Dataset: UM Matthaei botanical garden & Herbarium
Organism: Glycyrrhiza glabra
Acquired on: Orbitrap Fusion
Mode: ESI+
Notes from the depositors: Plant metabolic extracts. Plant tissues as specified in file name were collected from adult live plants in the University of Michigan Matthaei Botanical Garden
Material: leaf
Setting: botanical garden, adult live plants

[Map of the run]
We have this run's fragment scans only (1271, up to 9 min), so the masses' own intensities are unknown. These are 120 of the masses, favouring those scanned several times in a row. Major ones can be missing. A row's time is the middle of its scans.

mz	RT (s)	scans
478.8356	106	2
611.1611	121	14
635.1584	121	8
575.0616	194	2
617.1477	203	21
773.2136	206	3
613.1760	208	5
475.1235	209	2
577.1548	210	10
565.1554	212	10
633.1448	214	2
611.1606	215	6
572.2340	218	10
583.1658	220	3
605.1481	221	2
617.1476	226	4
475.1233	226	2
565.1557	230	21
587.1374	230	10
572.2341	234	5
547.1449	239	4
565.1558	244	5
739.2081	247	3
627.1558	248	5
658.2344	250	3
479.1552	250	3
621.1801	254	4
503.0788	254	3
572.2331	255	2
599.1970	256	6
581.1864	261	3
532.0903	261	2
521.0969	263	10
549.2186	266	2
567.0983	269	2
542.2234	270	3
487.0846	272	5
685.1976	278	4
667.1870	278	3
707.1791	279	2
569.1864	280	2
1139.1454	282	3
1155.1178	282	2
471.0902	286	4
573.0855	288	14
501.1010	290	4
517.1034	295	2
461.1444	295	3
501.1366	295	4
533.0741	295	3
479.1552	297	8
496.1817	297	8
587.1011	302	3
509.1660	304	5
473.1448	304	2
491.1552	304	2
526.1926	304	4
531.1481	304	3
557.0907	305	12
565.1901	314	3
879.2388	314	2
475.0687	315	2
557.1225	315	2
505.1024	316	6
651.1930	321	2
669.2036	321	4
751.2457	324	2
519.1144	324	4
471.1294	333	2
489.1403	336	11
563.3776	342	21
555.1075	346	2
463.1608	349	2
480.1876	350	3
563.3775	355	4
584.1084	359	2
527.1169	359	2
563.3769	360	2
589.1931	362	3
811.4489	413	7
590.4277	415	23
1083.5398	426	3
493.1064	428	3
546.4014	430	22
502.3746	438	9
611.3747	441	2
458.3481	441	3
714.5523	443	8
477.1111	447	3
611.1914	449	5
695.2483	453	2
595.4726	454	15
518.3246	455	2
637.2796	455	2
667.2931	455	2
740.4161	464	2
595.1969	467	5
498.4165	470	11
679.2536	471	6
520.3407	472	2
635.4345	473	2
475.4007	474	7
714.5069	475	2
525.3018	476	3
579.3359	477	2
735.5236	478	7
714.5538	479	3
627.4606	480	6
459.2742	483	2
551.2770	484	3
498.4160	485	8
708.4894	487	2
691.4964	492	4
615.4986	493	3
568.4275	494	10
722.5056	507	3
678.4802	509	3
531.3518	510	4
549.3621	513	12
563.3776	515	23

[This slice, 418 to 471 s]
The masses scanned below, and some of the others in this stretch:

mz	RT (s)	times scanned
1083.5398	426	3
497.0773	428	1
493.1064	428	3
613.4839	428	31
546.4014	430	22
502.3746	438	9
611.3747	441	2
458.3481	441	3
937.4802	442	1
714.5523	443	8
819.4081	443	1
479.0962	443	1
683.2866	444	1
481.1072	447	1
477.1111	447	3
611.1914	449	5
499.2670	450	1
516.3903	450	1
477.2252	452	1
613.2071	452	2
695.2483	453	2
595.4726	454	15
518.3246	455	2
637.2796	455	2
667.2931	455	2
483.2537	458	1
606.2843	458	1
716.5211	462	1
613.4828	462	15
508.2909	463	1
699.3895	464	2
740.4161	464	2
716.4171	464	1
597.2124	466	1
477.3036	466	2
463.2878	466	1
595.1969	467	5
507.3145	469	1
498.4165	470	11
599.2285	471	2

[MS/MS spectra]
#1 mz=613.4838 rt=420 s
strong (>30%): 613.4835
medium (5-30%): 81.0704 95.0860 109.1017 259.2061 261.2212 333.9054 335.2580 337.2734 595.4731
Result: Likely formula C39H64O5 ([M+H]+, ion C39H65O5+). Class: Glycerolipids.
Peak formulas, by exact mass: 81.0704 C6H9+ | 95.0860 C7H11+ | 109.1017 C8H13+ | 259.2061 C18H27O+ | 261.2212 C18H29O+ | 335.2580 C21H35O3+ | 337.2734 C21H37O3+ | 595.4731 C39H63O4+ | 613.4835 C39H65O5+ (precursor)

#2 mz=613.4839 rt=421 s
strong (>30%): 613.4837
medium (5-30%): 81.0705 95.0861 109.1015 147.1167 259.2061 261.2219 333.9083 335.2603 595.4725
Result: Composition C39H65O5+; not identified further. Class: Glycerolipids.
Peak formulas, by exact mass: 81.0705 C6H9+ | 95.0861 C7H11+ | 109.1015 C8H13+ | 147.1167 C11H15+ | 259.2061 C18H27O+ | 261.2219 C18H29O+ | 595.4725 C39H63O4+ | 613.4837 C39H65O5+ (precursor)

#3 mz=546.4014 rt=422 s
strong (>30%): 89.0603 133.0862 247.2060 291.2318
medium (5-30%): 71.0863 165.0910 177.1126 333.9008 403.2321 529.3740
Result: Tentatively CCCCCCCCCc1ccc(OCCOCCOCCOCCOCCOCCOCCO)cc1 or a related isomer (C29H52O8, [M+NH4]+). Class: Benzene and substituted derivatives.
Structure candidates for C29H52O8 [M+NH4]+, most likely first: CCCCCCCCCc1ccc(OCCOCCOCCOCCOCCOCCOCCO)cc1 0.21 | CCCCCCC(C)(C)c1ccc(OCCOCCOCCOCCOCCOCCOCCO)cc1 0.18 | something else 0.61
Peak formulas, by exact mass: 71.0863 C5H11+ | 165.0910 C10H13O2+ | 247.2060 C17H27O+ | 291.2318 C19H31O2+ | 403.2321 C20H35O8+ | 529.3740 C29H53O8+

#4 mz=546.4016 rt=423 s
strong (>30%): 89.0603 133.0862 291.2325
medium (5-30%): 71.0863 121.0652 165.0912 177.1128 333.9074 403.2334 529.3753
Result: Tentatively CCCCCCCCCc1ccc(OCCOCCOCCOCCOCCOCCOCCO)cc1 or a related isomer (C29H52O8, [M+NH4]+).
Structure candidates for C29H52O8 [M+NH4]+, most likely first: CCCCCCCCCc1ccc(OCCOCCOCCOCCOCCOCCOCCO)cc1 0.21 | CCCCCCC(C)(C)c1ccc(OCCOCCOCCOCCOCCOCCOCCO)cc1 0.18 | something else 0.61
Peak formulas, by exact mass: 71.0863 C5H11+ | 121.0652 C8H9O+ | 165.0912 C10H13O2+ | 291.2325 C19H31O2+ | 403.2334 C20H35O8+ | 529.3753 C29H53O8+

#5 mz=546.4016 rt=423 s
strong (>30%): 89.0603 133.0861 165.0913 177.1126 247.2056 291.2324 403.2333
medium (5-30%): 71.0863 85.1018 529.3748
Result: Tentatively CCCCCCCCCc1ccc(OCCOCCOCCOCCOCCOCCOCCO)cc1 or a related isomer (C29H52O8, [M+NH4]+).
Structure candidates for C29H52O8 [M+NH4]+, most likely first: CCCCCCCCCc1ccc(OCCOCCOCCOCCOCCOCCOCCO)cc1 0.21 | CCCCCCC(C)(C)c1ccc(OCCOCCOCCOCCOCCOCCOCCO)cc1 0.18 | something else 0.61
Peak formulas, by exact mass: 71.0863 C5H11+ | 85.1018 C6H13+ | 165.0913 C10H13O2+ | 247.2056 C17H27O+ | 291.2324 C19H31O2+ | 403.2333 C20H35O8+ | 529.3748 C29H53O8+

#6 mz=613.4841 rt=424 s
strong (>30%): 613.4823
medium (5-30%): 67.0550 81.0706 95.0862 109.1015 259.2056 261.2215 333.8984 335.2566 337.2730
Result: Ion formula probably C39H65O5+.
Peak formulas, by exact mass: 67.0550 C5H7+ | 81.0706 C6H9+ | 95.0862 C7H11+ | 109.1015 C8H13+ | 259.2056 C18H27O+ | 261.2215 C18H29O+ | 337.2730 C21H37O3+ | 613.4823 C39H65O5+ (precursor)

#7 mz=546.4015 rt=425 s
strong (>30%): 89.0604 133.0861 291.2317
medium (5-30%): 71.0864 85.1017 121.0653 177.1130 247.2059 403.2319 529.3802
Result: Tentatively CCCCCCCCCc1ccc(OCCOCCOCCOCCOCCOCCOCCO)cc1 or a related isomer (C29H52O8, [M+NH4]+).
Structure candidates for C29H52O8 [M+NH4]+, most likely first: CCCCCCCCCc1ccc(OCCOCCOCCOCCOCCOCCOCCO)cc1 0.22 | CCCCCCC(C)(C)c1ccc(OCCOCCOCCOCCOCCOCCOCCO)cc1 0.18 | something else 0.60
Peak formulas, by exact mass: 71.0864 C5H11+ | 85.1017 C6H13+ | 121.0653 C8H9O+ | 247.2059 C17H27O+ | 291.2317 C19H31O2+ | 403.2319 C20H35O8+

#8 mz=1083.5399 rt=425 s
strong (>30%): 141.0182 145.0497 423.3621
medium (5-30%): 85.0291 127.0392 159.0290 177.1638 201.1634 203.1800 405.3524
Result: [M+H]+ of C54H82O22; probably AzIII, CC1=C(O)C(=O)CC(OC2CC(C)(C)CC3C4=CCC5C6(C)CCC(OC7OC(C(=O)O)C(O)C(O)C7OC7OC(C(=O)O)C(O)C(O)C7OC7OC(C)C(O)C(O)C7O)C(C)(CO)C6CCC5(C)C4(C)CCC23C)O1 or a near isomer. Class: Prenol lipids.
Peak formulas, by exact mass: 85.0291 C4H5O2+ | 127.0392 C6H7O3+ | 141.0182 C6H5O4+ | 145.0497 C6H9O4+ | 159.0290 C6H7O5+ | 177.1638 C13H21+ | 201.1634 C15H21+ | 203.1800 C15H23+ | 405.3524 C30H45+ | 423.3621 C30H47O+

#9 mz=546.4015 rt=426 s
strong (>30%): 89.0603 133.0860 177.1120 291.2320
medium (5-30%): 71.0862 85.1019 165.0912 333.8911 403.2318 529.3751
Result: Tentatively CCCCCCCCCc1ccc(OCCOCCOCCOCCOCCOCCOCCO)cc1 or a related isomer (C29H52O8, [M+NH4]+).
Structure candidates for C29H52O8 [M+NH4]+, most likely first: CCCCCCCCCc1ccc(OCCOCCOCCOCCOCCOCCOCCO)cc1 0.21 | CCCCCCC(C)(C)c1ccc(OCCOCCOCCOCCOCCOCCOCCO)cc1 0.18 | something else 0.61
Peak formulas, by exact mass: 71.0862 C5H11+ | 85.1019 C6H13+ | 165.0912 C10H13O2+ | 291.2320 C19H31O2+ | 403.2318 C20H35O8+ | 529.3751 C29H53O8+

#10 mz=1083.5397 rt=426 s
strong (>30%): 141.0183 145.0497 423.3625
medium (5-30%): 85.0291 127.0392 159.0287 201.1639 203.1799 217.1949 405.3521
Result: [M+H]+ of C54H82O22; probably AzIII, CC1=C(O)C(=O)CC(OC2CC(C)(C)CC3C4=CCC5C6(C)CCC(OC7OC(C(=O)O)C(O)C(O)C7OC7OC(C(=O)O)C(O)C(O)C7OC7OC(C)C(O)C(O)C7O)C(C)(CO)C6CCC5(C)C4(C)CCC23C)O1 or a near isomer.
Peak formulas, by exact mass: 85.0291 C4H5O2+ | 127.0392 C6H7O3+ | 141.0183 C6H5O4+ | 145.0497 C6H9O4+ | 159.0287 C6H7O5+ | 201.1639 C15H21+ | 203.1799 C15H23+ | 217.1949 C16H25+ | 405.3521 C30H45+ | 423.3625 C30H47O+

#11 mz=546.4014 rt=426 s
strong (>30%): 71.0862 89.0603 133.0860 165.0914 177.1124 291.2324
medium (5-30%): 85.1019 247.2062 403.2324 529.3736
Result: Tentatively CCCCCCCCCc1ccc(OCCOCCOCCOCCOCCOCCOCCO)cc1 or a related isomer (C29H52O8, [M+NH4]+).
Structure candidates for C29H52O8 [M+NH4]+, most likely first: CCCCCCCCCc1ccc(OCCOCCOCCOCCOCCOCCOCCO)cc1 0.22 | CCCCCCC(C)(C)c1ccc(OCCOCCOCCOCCOCCOCCOCCO)cc1 0.18 | something else 0.60
Peak formulas, by exact mass: 71.0862 C5H11+ | 85.1019 C6H13+ | 165.0914 C10H13O2+ | 247.2062 C17H27O+ | 291.2324 C19H31O2+ | 403.2324 C20H35O8+ | 529.3736 C29H53O8+

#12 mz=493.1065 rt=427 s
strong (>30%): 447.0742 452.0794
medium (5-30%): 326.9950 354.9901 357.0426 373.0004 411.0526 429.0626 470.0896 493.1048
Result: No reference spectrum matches. Ranked ion formulas (unconfirmed): C23H20F3N2O5S+ 0.40.

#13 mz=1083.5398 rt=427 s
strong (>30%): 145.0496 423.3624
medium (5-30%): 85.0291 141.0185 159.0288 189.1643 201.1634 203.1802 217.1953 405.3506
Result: [M+H]+ of C54H82O22; probably AzIII, CC1=C(O)C(=O)CC(OC2CC(C)(C)CC3C4=CCC5C6(C)CCC(OC7OC(C(=O)O)C(O)C(O)C7OC7OC(C(=O)O)C(O)C(O)C7OC7OC(C)C(O)C(O)C7O)C(C)(CO)C6CCC5(C)C4(C)CCC23C)O1 or a near isomer.
Peak formulas, by exact mass: 85.0291 C4H5O2+ | 141.0185 C6H5O4+ | 145.0496 C6H9O4+ | 159.0288 C6H7O5+ | 189.1643 C14H21+ | 201.1634 C15H21+ | 203.1802 C15H23+ | 217.1953 C16H25+ | 405.3506 C30H45+ | 423.3624 C30H47O+

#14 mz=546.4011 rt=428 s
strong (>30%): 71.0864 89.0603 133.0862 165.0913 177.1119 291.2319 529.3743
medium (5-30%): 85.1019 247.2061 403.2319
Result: Tentatively CCCCCCCCCc1ccc(OCCOCCOCCOCCOCCOCCOCCO)cc1 or a related isomer (C29H52O8, [M+NH4]+).
Structure candidates for C29H52O8 [M+NH4]+, most likely first: CCCCCCCCCc1ccc(OCCOCCOCCOCCOCCOCCOCCO)cc1 0.22 | CCCCCCC(C)(C)c1ccc(OCCOCCOCCOCCOCCOCCOCCO)cc1 0.18 | something else 0.60
Peak formulas, by exact mass: 71.0864 C5H11+ | 85.1019 C6H13+ | 165.0913 C10H13O2+ | 247.2061 C17H27O+ | 291.2319 C19H31O2+ | 403.2319 C20H35O8+ | 529.3743 C29H53O8+

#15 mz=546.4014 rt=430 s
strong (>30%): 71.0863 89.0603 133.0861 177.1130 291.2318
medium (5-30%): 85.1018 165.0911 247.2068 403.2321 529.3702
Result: Tentatively CCCCCCCCCc1ccc(OCCOCCOCCOCCOCCOCCOCCO)cc1 or a related isomer (C29H52O8, [M+NH4]+).
Structure candidates for C29H52O8 [M+NH4]+, most likely first: CCCCCCCCCc1ccc(OCCOCCOCCOCCOCCOCCOCCO)cc1 0.22 | CCCCCCC(C)(C)c1ccc(OCCOCCOCCOCCOCCOCCOCCO)cc1 0.18 | something else 0.60
Peak formulas, by exact mass: 71.0863 C5H11+ | 85.1018 C6H13+ | 165.0911 C10H13O2+ | 247.2068 C17H27O+ | 291.2318 C19H31O2+ | 403.2321 C20H35O8+

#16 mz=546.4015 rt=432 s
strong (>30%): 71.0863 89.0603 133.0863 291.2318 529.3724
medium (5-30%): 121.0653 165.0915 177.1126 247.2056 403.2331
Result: Tentatively CCCCCCCCCc1ccc(OCCOCCOCCOCCOCCOCCOCCO)cc1 or a related isomer (C29H52O8, [M+NH4]+).
Structure candidates for C29H52O8 [M+NH4]+, most likely first: CCCCCCCCCc1ccc(OCCOCCOCCOCCOCCOCCOCCO)cc1 0.21 | CCCCCCC(C)(C)c1ccc(OCCOCCOCCOCCOCCOCCOCCO)cc1 0.18 | something else 0.61
Peak formulas, by exact mass: 71.0863 C5H11+ | 121.0653 C8H9O+ | 165.0915 C10H13O2+ | 247.2056 C17H27O+ | 291.2318 C19H31O2+ | 403.2331 C20H35O8+ | 529.3724 C29H53O8+

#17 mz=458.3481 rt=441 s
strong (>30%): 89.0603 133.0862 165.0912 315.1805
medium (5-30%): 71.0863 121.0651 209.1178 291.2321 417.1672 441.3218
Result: Likely formula C25H44O6 ([M+NH4]+, ion C25H48NO6+).
Structure candidates for C25H44O6 [M+NH4]+, most likely first: CCCCCCC(C)(C)c1ccc(OCCOCCOCCOCCOCCO)cc1 0.28 | CCCCCCCCCc1ccc(OCCOCCOCCOCCOCCO)cc1 0.14 | something else 0.58
Peak formulas, by exact mass: 71.0863 C5H11+ | 121.0651 C8H9O+ | 165.0912 C10H13O2+ | 209.1178 C12H17O3+ | 315.1805 C16H27O6+ | 441.3218 C25H45O6+

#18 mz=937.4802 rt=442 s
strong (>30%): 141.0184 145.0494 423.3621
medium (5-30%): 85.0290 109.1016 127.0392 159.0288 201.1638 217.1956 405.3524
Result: Likely formula C48H72O18 ([M+H]+, ion C48H73O18+).
Structure candidates for C48H72O18 [M+H]+, most likely first: CC1=C(O)C(=O)CC(OC2CC(C)(C)CC3C4=CCC5C6(C)CCC(OC7OC(C(=O)O)C(O)C(O)C7OC7OC(C(=O)O)C(O)C(O)C7O)C(C)(CO)C6CCC5(C)C4(C)CCC23C)O1 0.11 | something else 0.89
Peak formulas, by exact mass: 85.0290 C4H5O2+ | 109.1016 C8H13+ | 127.0392 C6H7O3+ | 141.0184 C6H5O4+ | 145.0494 C6H9O4+ | 159.0288 C6H7O5+ | 201.1638 C15H21+ | 217.1956 C16H25+ | 405.3524 C30H45+ | 423.3621 C30H47O+

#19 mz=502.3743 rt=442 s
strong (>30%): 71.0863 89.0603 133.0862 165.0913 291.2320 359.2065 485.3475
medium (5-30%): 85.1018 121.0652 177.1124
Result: Likely formula C27H48O7 ([M+NH4]+, ion C27H52NO7+).
Structure candidates for C27H48O7 [M+NH4]+, most likely first: CCCCCCC(C)(C)c1ccc(OCCOCCOCCOCCOCCOCCO)cc1 0.21 | CCCCCCCCCc1ccc(OCCOCCOCCOCCOCCOCCO)cc1 0.14 | something else 0.65
Peak formulas, by exact mass: 71.0863 C5H11+ | 85.1018 C6H13+ | 121.0652 C8H9O+ | 165.0913 C10H13O2+ | 359.2065 C18H31O7+ | 485.3475 C27H49O7+

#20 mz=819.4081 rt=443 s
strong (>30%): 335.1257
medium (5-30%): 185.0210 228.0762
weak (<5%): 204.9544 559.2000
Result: Ion formula probably C48H60NaO10+.
Structure candidates for C48H60O10 [M+Na]+, most likely first: Myriceric acid C, CC1(C)CCC2(C(=O)O)CCC3(COC(=O)C=Cc4ccc(O)c(O)c4)C(=CCC4C5(C)CCC(OC(=O)C=Cc6ccc(O)c(O)c6)C(C)(C)C5CCC43C)C2C1 0.14 | something else 0.86
Peak formulas, by exact mass: 185.0210 C9H6NaO3+ | 228.0762 C12H13NaO3+• | 335.1257 C19H20NaO4+

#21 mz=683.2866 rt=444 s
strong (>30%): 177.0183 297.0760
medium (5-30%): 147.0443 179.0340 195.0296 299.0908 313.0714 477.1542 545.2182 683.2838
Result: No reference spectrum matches. Ranked ion formulas (unconfirmed): C28H47N2O17+ 0.41.

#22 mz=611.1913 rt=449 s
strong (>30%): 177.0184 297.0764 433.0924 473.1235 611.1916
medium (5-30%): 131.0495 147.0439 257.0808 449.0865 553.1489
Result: Likely formula C35H30O10 ([M+H]+, ion C35H31O10+).
Peak formulas, by exact mass: 131.0495 C9H7O+ | 147.0439 C9H7O2+ | 177.0184 C9H5O4+ | 257.0808 C15H13O4+ | 297.0764 C17H13O5+ | 433.0924 C24H17O8+ | 449.0865 C24H17O9+ | 473.1235 C27H21O8+ | 553.1489 C32H25O9+ | 611.1916 C35H31O10+ (precursor)

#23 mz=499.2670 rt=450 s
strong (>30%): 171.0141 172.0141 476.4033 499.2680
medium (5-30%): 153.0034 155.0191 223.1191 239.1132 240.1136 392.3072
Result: Composition C27H40NaO7+; not identified further. This ion alone may not settle the call.

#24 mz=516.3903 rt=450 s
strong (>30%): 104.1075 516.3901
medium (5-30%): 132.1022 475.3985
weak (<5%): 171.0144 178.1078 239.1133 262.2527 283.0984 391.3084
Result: Tentatively LDGCC 18:1, CCCCCCCCC=CCCCCCCCC(=O)OCC(O)COC(OCC[N+](C)(C)C)C(=O)[O-] or a related isomer (C28H53NO7, [M+H]+). A better scan would help confirm this.
Peak formulas, by exact mass: 104.1075 C5H14NO+ | 132.1022 C6H14NO2+ | 178.1078 C7H16NO4+ | 239.1133 C9H19O7+ | 262.2527 C18H32N+ | 516.3901 C28H54NO7+ (precursor)

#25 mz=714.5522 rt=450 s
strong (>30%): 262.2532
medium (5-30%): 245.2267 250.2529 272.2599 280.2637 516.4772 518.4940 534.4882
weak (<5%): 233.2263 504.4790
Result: Tentatively the lipid HexCer 34:2;O3 (C40H75NO9, [M+H]+).
Peak formulas, by exact mass: 233.2263 C17H29+ | 245.2267 C18H29+ | 250.2529 C17H32N+ | 262.2532 C18H32N+ | 272.2599 C16H34NO2+ | 280.2637 C18H34NO+ | 516.4772 C34H62NO2+ | 518.4940 C34H64NO2+ | 534.4882 C34H64NO3+

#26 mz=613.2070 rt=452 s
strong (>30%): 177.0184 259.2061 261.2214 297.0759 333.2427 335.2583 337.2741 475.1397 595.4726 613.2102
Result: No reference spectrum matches. Formula: undetermined.

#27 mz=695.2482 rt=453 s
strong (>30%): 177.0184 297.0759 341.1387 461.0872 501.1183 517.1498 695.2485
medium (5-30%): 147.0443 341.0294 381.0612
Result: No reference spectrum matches. Ranked ion formulas (unconfirmed): C40H39O11+ 0.75; C28H43N2O18+ 0.12. The first would be C40H38O11 as [M+H]+. Under C40H39O11+: assigned product ions: 517.1498 C29H25O9+, 501.1183 C28H21O9+, 461.0872 C25H17O9+, 381.0612 C20H13O8+, 341.1387 C20H21O5+, 341.0294 C17H9O8+, 297.0759 C17H13O5+, 177.0184 C9H5O4+, 147.0443 C9H7O2+.

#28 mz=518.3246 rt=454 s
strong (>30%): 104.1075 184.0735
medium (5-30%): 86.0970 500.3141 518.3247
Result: lysophosphatidylcholine; LPC 18:3; C26H48NO7P; [M+H]+.
Peak formulas, by exact mass: 86.0970 C5H12N+ | 104.1075 C5H14NO+ | 184.0735 C5H15NO4P+ | 500.3141 C26H47NO6P+ | 518.3247 C26H49NO7P+ (precursor)

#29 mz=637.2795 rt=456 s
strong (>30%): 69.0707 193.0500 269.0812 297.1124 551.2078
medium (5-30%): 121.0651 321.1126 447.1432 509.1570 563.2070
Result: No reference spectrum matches. Ranked ion formulas (unconfirmed): C39H41O8+ 0.77. The first would be C39H40O8 as [M+H]+. Under C39H41O8+: peaks explained: 563.2070 C35H31O7+, 551.2078 C34H31O7+, 447.1432 C26H23O7+, 321.1126 C20H17O4+, 297.1124 C18H17O4+, 269.0812 C16H13O4+, 193.0500 C10H9O4+, 121.0651 C8H9O+, 69.0707 C5H9+.

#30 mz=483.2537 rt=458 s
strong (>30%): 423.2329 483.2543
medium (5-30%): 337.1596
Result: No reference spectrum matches. Ranked ion formulas (unconfirmed): C32H35O4+ 0.67; C20H39N2O11+ 0.18. The first would be C32H34O4 as [M+H]+. Under C32H35O4+: assigned ions: 423.2329 C30H31O2+, 337.1596 C25H21O+. Losses from the precursor: C2H4O2 to 423.2329.

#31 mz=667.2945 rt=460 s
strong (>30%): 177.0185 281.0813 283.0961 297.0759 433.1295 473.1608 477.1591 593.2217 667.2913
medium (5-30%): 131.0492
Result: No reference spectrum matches. Ranked ion formulas (unconfirmed): C37H49O7P2+ 0.12.

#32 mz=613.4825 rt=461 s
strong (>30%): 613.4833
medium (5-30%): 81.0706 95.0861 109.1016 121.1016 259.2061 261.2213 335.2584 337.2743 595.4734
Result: Likely formula C39H64O5 ([M+H]+, ion C39H65O5+). Class: Glycerolipids.
Peak formulas, by exact mass: 81.0706 C6H9+ | 95.0861 C7H11+ | 109.1016 C8H13+ | 121.1016 C9H13+ | 259.2061 C18H27O+ | 261.2213 C18H29O+ | 335.2584 C21H35O3+ | 337.2743 C21H37O3+ | 595.4734 C39H63O4+ | 613.4833 C39H65O5+ (precursor)

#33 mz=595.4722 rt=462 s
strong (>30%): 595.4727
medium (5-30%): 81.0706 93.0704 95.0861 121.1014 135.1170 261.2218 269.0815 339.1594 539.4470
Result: Composition C39H63O4+; not identified further.
Peak formulas, by exact mass: 81.0706 C6H9+ | 93.0704 C7H9+ | 95.0861 C7H11+ | 121.1014 C9H13+ | 135.1170 C10H15+ | 261.2218 C18H29O+ | 539.4470 C36H59O3+ | 595.4727 C39H63O4+ (precursor)

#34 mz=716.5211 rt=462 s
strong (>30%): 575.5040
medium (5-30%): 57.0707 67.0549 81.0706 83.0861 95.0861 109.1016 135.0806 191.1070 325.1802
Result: Level 3: PE 34:2 | C39H74NO8P | [M+H]+. Only the total of carbons and double bonds is known.
Peak formulas, by exact mass: 57.0707 C4H9+ | 67.0549 C5H7+ | 81.0706 C6H9+ | 83.0861 C6H11+ | 95.0861 C7H11+ | 109.1016 C8H13+ | 135.0806 C9H11O+ | 191.1070 C12H15O2+ | 325.1802 C21H25O3+ | 575.5040 C37H67O4+

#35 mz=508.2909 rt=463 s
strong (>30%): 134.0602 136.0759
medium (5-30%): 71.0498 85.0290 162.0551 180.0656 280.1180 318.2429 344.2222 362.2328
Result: Likely formula C27H41NO8 ([M+H]+, ion C27H42NO8+).
Structure candidates for C27H41NO8 [M+H]+, most likely first: CCCCCCCCCCCC(=O)NC(=Cc1ccc(OC2OC(C)C(O)C(O)C2O)cc1)C(=O)O (in silico) 0.19 | something else 0.81
Peak formulas, by exact mass: 71.0498 C4H7O+ | 85.0290 C4H5O2+ | 134.0602 C8H8NO+ | 136.0759 C8H10NO+ | 162.0551 C9H8NO2+ | 180.0656 C9H10NO3+ | 280.1180 C14H18NO5+ | 318.2429 C20H32NO2+ | 344.2222 C21H30NO3+ | 362.2328 C21H32NO4+

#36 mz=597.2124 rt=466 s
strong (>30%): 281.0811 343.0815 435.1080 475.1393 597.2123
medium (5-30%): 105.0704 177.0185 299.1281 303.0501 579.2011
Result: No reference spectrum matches. Ranked ion formulas (unconfirmed): C35H33O9+ 0.84; C30H38NaO9S+ 0.09. The first would be C35H32O9 as [M+H]+. Under C35H33O9+: fragments: 579.2011 C35H31O8+, 475.1393 C27H23O8+, 435.1080 C24H19O8+, 343.0815 C18H15O7+, 303.0501 C15H11O7+, 299.1281 C18H19O4+, 281.0811 C17H13O4+, 177.0185 C9H5O4+, 105.0704 C8H9+. Losses from the precursor: H2O to 579.2011.

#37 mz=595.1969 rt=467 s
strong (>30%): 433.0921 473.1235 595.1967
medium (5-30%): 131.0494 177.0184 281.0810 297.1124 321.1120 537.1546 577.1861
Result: Ion formula probably C35H31O9+.
Peak formulas, by exact mass: 131.0494 C9H7O+ | 177.0184 C9H5O4+ | 281.0810 C17H13O4+ | 297.1124 C18H17O4+ | 321.1120 C20H17O4+ | 433.0921 C24H17O8+ | 473.1235 C27H21O8+ | 537.1546 C32H25O8+ | 577.1861 C35H29O8+ | 595.1967 C35H31O9+ (precursor)

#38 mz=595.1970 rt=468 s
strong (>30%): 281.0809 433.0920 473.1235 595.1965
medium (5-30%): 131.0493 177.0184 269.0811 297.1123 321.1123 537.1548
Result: Ion formula probably C35H31O9+.
Peak formulas, by exact mass: 131.0493 C9H7O+ | 177.0184 C9H5O4+ | 269.0811 C16H13O4+ | 281.0809 C17H13O4+ | 297.1123 C18H17O4+ | 321.1123 C20H17O4+ | 433.0920 C24H17O8+ | 473.1235 C27H21O8+ | 537.1548 C32H25O8+ | 595.1965 C35H31O9+ (precursor)

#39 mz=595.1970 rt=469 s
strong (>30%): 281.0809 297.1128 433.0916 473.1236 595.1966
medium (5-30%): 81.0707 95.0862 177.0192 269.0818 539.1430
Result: Ion formula probably C35H31O9+. A better scan would help confirm this.
Peak formulas, by exact mass: 81.0707 C6H9+ | 95.0862 C7H11+ | 177.0192 C9H5O4+ | 269.0818 C16H13O4+ | 281.0809 C17H13O4+ | 297.1128 C18H17O4+ | 433.0916 C24H17O8+ | 473.1236 C27H21O8+ | 595.1966 C35H31O9+ (precursor)

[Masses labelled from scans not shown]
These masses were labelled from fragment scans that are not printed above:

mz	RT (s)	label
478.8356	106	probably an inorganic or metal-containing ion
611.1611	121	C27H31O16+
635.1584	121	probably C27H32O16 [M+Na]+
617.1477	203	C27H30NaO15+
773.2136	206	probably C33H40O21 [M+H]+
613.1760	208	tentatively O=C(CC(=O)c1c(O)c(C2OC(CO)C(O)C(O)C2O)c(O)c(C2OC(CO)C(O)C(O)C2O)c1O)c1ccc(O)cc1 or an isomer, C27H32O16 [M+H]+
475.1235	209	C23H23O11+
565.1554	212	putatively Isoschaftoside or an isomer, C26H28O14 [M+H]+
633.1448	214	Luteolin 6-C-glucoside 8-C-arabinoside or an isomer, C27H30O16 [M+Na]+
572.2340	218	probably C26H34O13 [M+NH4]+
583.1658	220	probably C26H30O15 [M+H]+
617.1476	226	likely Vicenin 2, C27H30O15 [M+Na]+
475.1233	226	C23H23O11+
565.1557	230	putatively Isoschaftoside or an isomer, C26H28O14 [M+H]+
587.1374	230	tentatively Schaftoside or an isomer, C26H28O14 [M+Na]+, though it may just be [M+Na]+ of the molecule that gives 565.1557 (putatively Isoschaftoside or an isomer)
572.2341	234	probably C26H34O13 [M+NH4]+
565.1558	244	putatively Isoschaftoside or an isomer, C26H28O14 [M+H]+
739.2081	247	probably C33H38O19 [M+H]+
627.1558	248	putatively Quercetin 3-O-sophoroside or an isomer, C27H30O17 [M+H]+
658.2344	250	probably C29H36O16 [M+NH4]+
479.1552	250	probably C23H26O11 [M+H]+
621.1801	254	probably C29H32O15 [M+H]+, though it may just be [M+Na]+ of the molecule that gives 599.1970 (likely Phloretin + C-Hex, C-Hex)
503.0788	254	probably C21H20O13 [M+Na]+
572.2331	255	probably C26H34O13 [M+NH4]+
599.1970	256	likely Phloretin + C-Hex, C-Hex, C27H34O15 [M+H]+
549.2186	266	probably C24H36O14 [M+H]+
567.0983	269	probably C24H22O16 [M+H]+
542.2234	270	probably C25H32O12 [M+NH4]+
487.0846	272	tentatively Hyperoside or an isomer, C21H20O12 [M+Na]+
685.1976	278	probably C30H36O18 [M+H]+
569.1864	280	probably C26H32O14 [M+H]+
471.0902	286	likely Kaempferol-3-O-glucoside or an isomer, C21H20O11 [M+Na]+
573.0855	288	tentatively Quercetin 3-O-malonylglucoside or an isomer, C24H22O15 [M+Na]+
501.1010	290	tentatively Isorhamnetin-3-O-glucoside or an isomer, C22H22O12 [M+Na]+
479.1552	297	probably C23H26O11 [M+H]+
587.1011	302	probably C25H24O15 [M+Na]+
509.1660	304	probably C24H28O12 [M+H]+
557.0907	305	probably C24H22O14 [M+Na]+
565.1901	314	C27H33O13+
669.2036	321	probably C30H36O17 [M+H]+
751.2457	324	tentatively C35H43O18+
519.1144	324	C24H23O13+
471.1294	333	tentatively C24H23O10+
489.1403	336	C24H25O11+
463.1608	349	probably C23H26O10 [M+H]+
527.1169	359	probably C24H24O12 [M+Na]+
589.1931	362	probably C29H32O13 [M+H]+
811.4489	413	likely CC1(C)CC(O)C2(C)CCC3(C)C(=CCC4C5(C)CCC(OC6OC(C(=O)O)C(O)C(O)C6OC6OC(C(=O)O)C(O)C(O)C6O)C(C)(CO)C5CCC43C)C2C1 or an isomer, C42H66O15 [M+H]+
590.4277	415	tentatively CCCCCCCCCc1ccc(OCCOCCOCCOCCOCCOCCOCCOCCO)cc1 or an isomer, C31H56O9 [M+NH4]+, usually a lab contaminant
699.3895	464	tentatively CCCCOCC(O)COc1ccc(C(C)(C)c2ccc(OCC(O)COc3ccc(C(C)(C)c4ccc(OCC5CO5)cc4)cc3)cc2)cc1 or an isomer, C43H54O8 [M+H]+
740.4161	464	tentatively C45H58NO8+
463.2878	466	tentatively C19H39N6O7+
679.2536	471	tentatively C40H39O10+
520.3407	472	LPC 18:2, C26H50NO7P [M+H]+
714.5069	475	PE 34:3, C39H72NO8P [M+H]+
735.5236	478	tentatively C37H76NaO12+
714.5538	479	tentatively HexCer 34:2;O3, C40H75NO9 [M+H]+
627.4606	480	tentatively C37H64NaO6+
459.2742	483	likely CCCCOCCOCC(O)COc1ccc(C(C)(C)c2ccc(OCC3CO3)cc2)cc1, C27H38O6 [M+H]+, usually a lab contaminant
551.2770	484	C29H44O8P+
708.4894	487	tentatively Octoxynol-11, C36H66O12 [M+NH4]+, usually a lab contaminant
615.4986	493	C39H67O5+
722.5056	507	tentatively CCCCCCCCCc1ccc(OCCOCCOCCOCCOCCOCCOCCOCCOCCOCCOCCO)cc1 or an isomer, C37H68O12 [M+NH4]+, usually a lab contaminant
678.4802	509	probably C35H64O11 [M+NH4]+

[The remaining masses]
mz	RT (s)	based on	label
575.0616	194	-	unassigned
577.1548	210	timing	probably [M+H-2H2O]+ of the molecule that gives 613.1760 (C27H32O16)
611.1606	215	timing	probably [M+H]+ of the molecule that gives 633.1448 (Luteolin 6-C-glucoside 8-C-arabinoside or an isomer)
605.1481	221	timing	probably [M+Na]+ of the molecule that gives 583.1658 (C26H30O15)
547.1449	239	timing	probably [M+H-H2O]+ of the molecule that gives 565.1558 (putatively Isoschaftoside or an isomer)
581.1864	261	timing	probably [M+H-H2O]+ of the molecule that gives 599.1970 (likely Phloretin + C-Hex, C-Hex)
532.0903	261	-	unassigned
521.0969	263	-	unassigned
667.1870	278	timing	probably [M+H-H2O]+ of the molecule that gives 685.1976 (C30H36O18)
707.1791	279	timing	probably [M+Na]+ of the molecule that gives 685.1976 (C30H36O18)
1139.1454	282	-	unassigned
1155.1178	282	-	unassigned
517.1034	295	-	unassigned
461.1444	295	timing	probably [M+H-H2O]+ of the molecule that gives 479.1552 (C23H26O11)
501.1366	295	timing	probably [M+Na]+ of the molecule that gives 479.1552 (C23H26O11)
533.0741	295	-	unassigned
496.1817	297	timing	probably [M+NH4]+ of the molecule that gives 479.1552 (C23H26O11)
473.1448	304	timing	probably [M+H-2H2O]+ of the molecule that gives 509.1660 (C24H28O12)
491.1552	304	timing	probably [M+H-H2O]+ of the molecule that gives 509.1660 (C24H28O12)
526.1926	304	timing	probably [M+NH4]+ of the molecule that gives 509.1660 (C24H28O12)
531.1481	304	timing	probably [M+Na]+ of the molecule that gives 509.1660 (C24H28O12)
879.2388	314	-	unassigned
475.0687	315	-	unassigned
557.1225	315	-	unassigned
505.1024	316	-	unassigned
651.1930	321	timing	probably [M+H-H2O]+ of the molecule that gives 669.2036 (C30H36O17)
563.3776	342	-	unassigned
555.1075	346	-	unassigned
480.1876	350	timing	probably [M+NH4]+ of the molecule that gives 463.1608 (C23H26O10)
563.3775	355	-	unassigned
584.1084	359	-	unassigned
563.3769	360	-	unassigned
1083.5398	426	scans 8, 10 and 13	likely AzIII or an isomer, C54H82O22 [M+H]+
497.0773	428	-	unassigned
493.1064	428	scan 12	unassigned
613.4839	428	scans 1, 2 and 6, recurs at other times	probably C39H64O5 [M+H]+ (perhaps background, or a peak's tail)
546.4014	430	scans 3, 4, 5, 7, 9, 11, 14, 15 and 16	tentatively CCCCCCCCCc1ccc(OCCOCCOCCOCCOCCOCCOCCO)cc1 or an isomer, C29H52O8 [M+NH4]+, usually a lab contaminant
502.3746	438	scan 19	probably C27H48O7 [M+NH4]+
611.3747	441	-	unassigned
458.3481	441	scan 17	probably C25H44O6 [M+NH4]+
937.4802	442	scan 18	probably C48H72O18 [M+H]+
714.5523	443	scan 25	tentatively HexCer 34:2;O3, C40H75NO9 [M+H]+
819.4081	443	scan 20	tentatively C48H60NaO10+
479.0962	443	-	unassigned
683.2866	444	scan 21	unassigned
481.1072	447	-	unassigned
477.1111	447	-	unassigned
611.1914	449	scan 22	probably C35H30O10 [M+H]+
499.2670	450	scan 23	probably C27H40NaO7+
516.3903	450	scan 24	tentatively LDGCC 18:1 or an isomer, C28H53NO7 [M+H]+
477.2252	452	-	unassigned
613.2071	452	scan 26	unassigned
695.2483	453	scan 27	unassigned
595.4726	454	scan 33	C39H63O4+
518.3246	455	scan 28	LPC 18:3, C26H48NO7P [M+H]+
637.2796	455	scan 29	unassigned
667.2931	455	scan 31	unassigned
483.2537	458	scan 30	unassigned
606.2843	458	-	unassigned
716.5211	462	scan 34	PE 34:2, C39H74NO8P [M+H]+
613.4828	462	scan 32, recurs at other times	probably C39H64O5 [M+H]+ (perhaps background, or a peak's tail)
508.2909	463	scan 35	probably C27H41NO8 [M+H]+
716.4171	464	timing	probably [M+NH4]+ of the molecule that gives 699.3895 (C43H54O8)
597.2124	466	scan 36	unassigned
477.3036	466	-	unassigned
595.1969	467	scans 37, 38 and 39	tentatively C35H31O9+
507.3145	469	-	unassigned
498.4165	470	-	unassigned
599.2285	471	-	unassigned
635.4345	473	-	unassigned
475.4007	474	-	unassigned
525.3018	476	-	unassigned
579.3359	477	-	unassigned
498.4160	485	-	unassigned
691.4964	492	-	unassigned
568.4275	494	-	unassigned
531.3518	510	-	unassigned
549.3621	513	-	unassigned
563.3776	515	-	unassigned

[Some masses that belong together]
- At 208 s, 2 masses probably come from one molecule, tentatively O=C(CC(=O)c1c(O)c(C2OC(CO)C(O)C(O)C2O)c(O)c(C2OC(CO)C(O)C(O)C2O)c1O)c1ccc(O)cc1 or an isomer (C27H32O16): 613.1760 [M+H]+ and 577.1548 [M+H-2H2O]+.
- At 214 s, 2 masses probably come from one molecule, Luteolin 6-C-glucoside 8-C-arabinoside or an isomer (C27H30O16): 633.1448 [M+Na]+ and 611.1606 [M+H]+.
- At 220 s, 2 masses probably come from one molecule, C26H30O15: 583.1658 [M+H]+ and 605.1481 [M+Na]+.
- At 244 s, 2 masses probably come from one molecule, putatively Isoschaftoside or an isomer (C26H28O14): 565.1558 [M+H]+ and 547.1449 [M+H-H2O]+.
- At 256 s, 2 masses probably come from one molecule, likely Phloretin + C-Hex, C-Hex (C27H34O15): 599.1970 [M+H]+ and 581.1864 [M+H-H2O]+.
- At 278 s, 3 masses probably come from one molecule, C30H36O18: 685.1976 [M+H]+, 707.1791 [M+Na]+ and 667.1870 [M+H-H2O]+.
- At 297 s, 4 masses probably come from one molecule, C23H26O11: 479.1552 [M+H]+, 501.1366 [M+Na]+, 496.1817 [M+NH4]+ and 461.1444 [M+H-H2O]+.
- At 304 s, 5 masses probably come from one molecule, C24H28O12: 509.1660 [M+H]+, 531.1481 [M+Na]+, 526.1926 [M+NH4]+, 491.1552 [M+H-H2O]+ and 473.1448 [M+H-2H2O]+.
- At 321 s, 2 masses probably come from one molecule, C30H36O17: 669.2036 [M+H]+ and 651.1930 [M+H-H2O]+.
- At 349 s, 2 masses probably come from one molecule, C23H26O10: 463.1608 [M+H]+ and 480.1876 [M+NH4]+.
- At 464 s, 2 masses probably come from one molecule, tentatively CCCCOCC(O)COc1ccc(C(C)(C)c2ccc(OCC(O)COc3ccc(C(C)(C)c4ccc(OCC5CO5)cc4)cc3)cc2)cc1 or an isomer (C43H54O8): 699.3895 [M+H]+ and 716.4171 [M+NH4]+.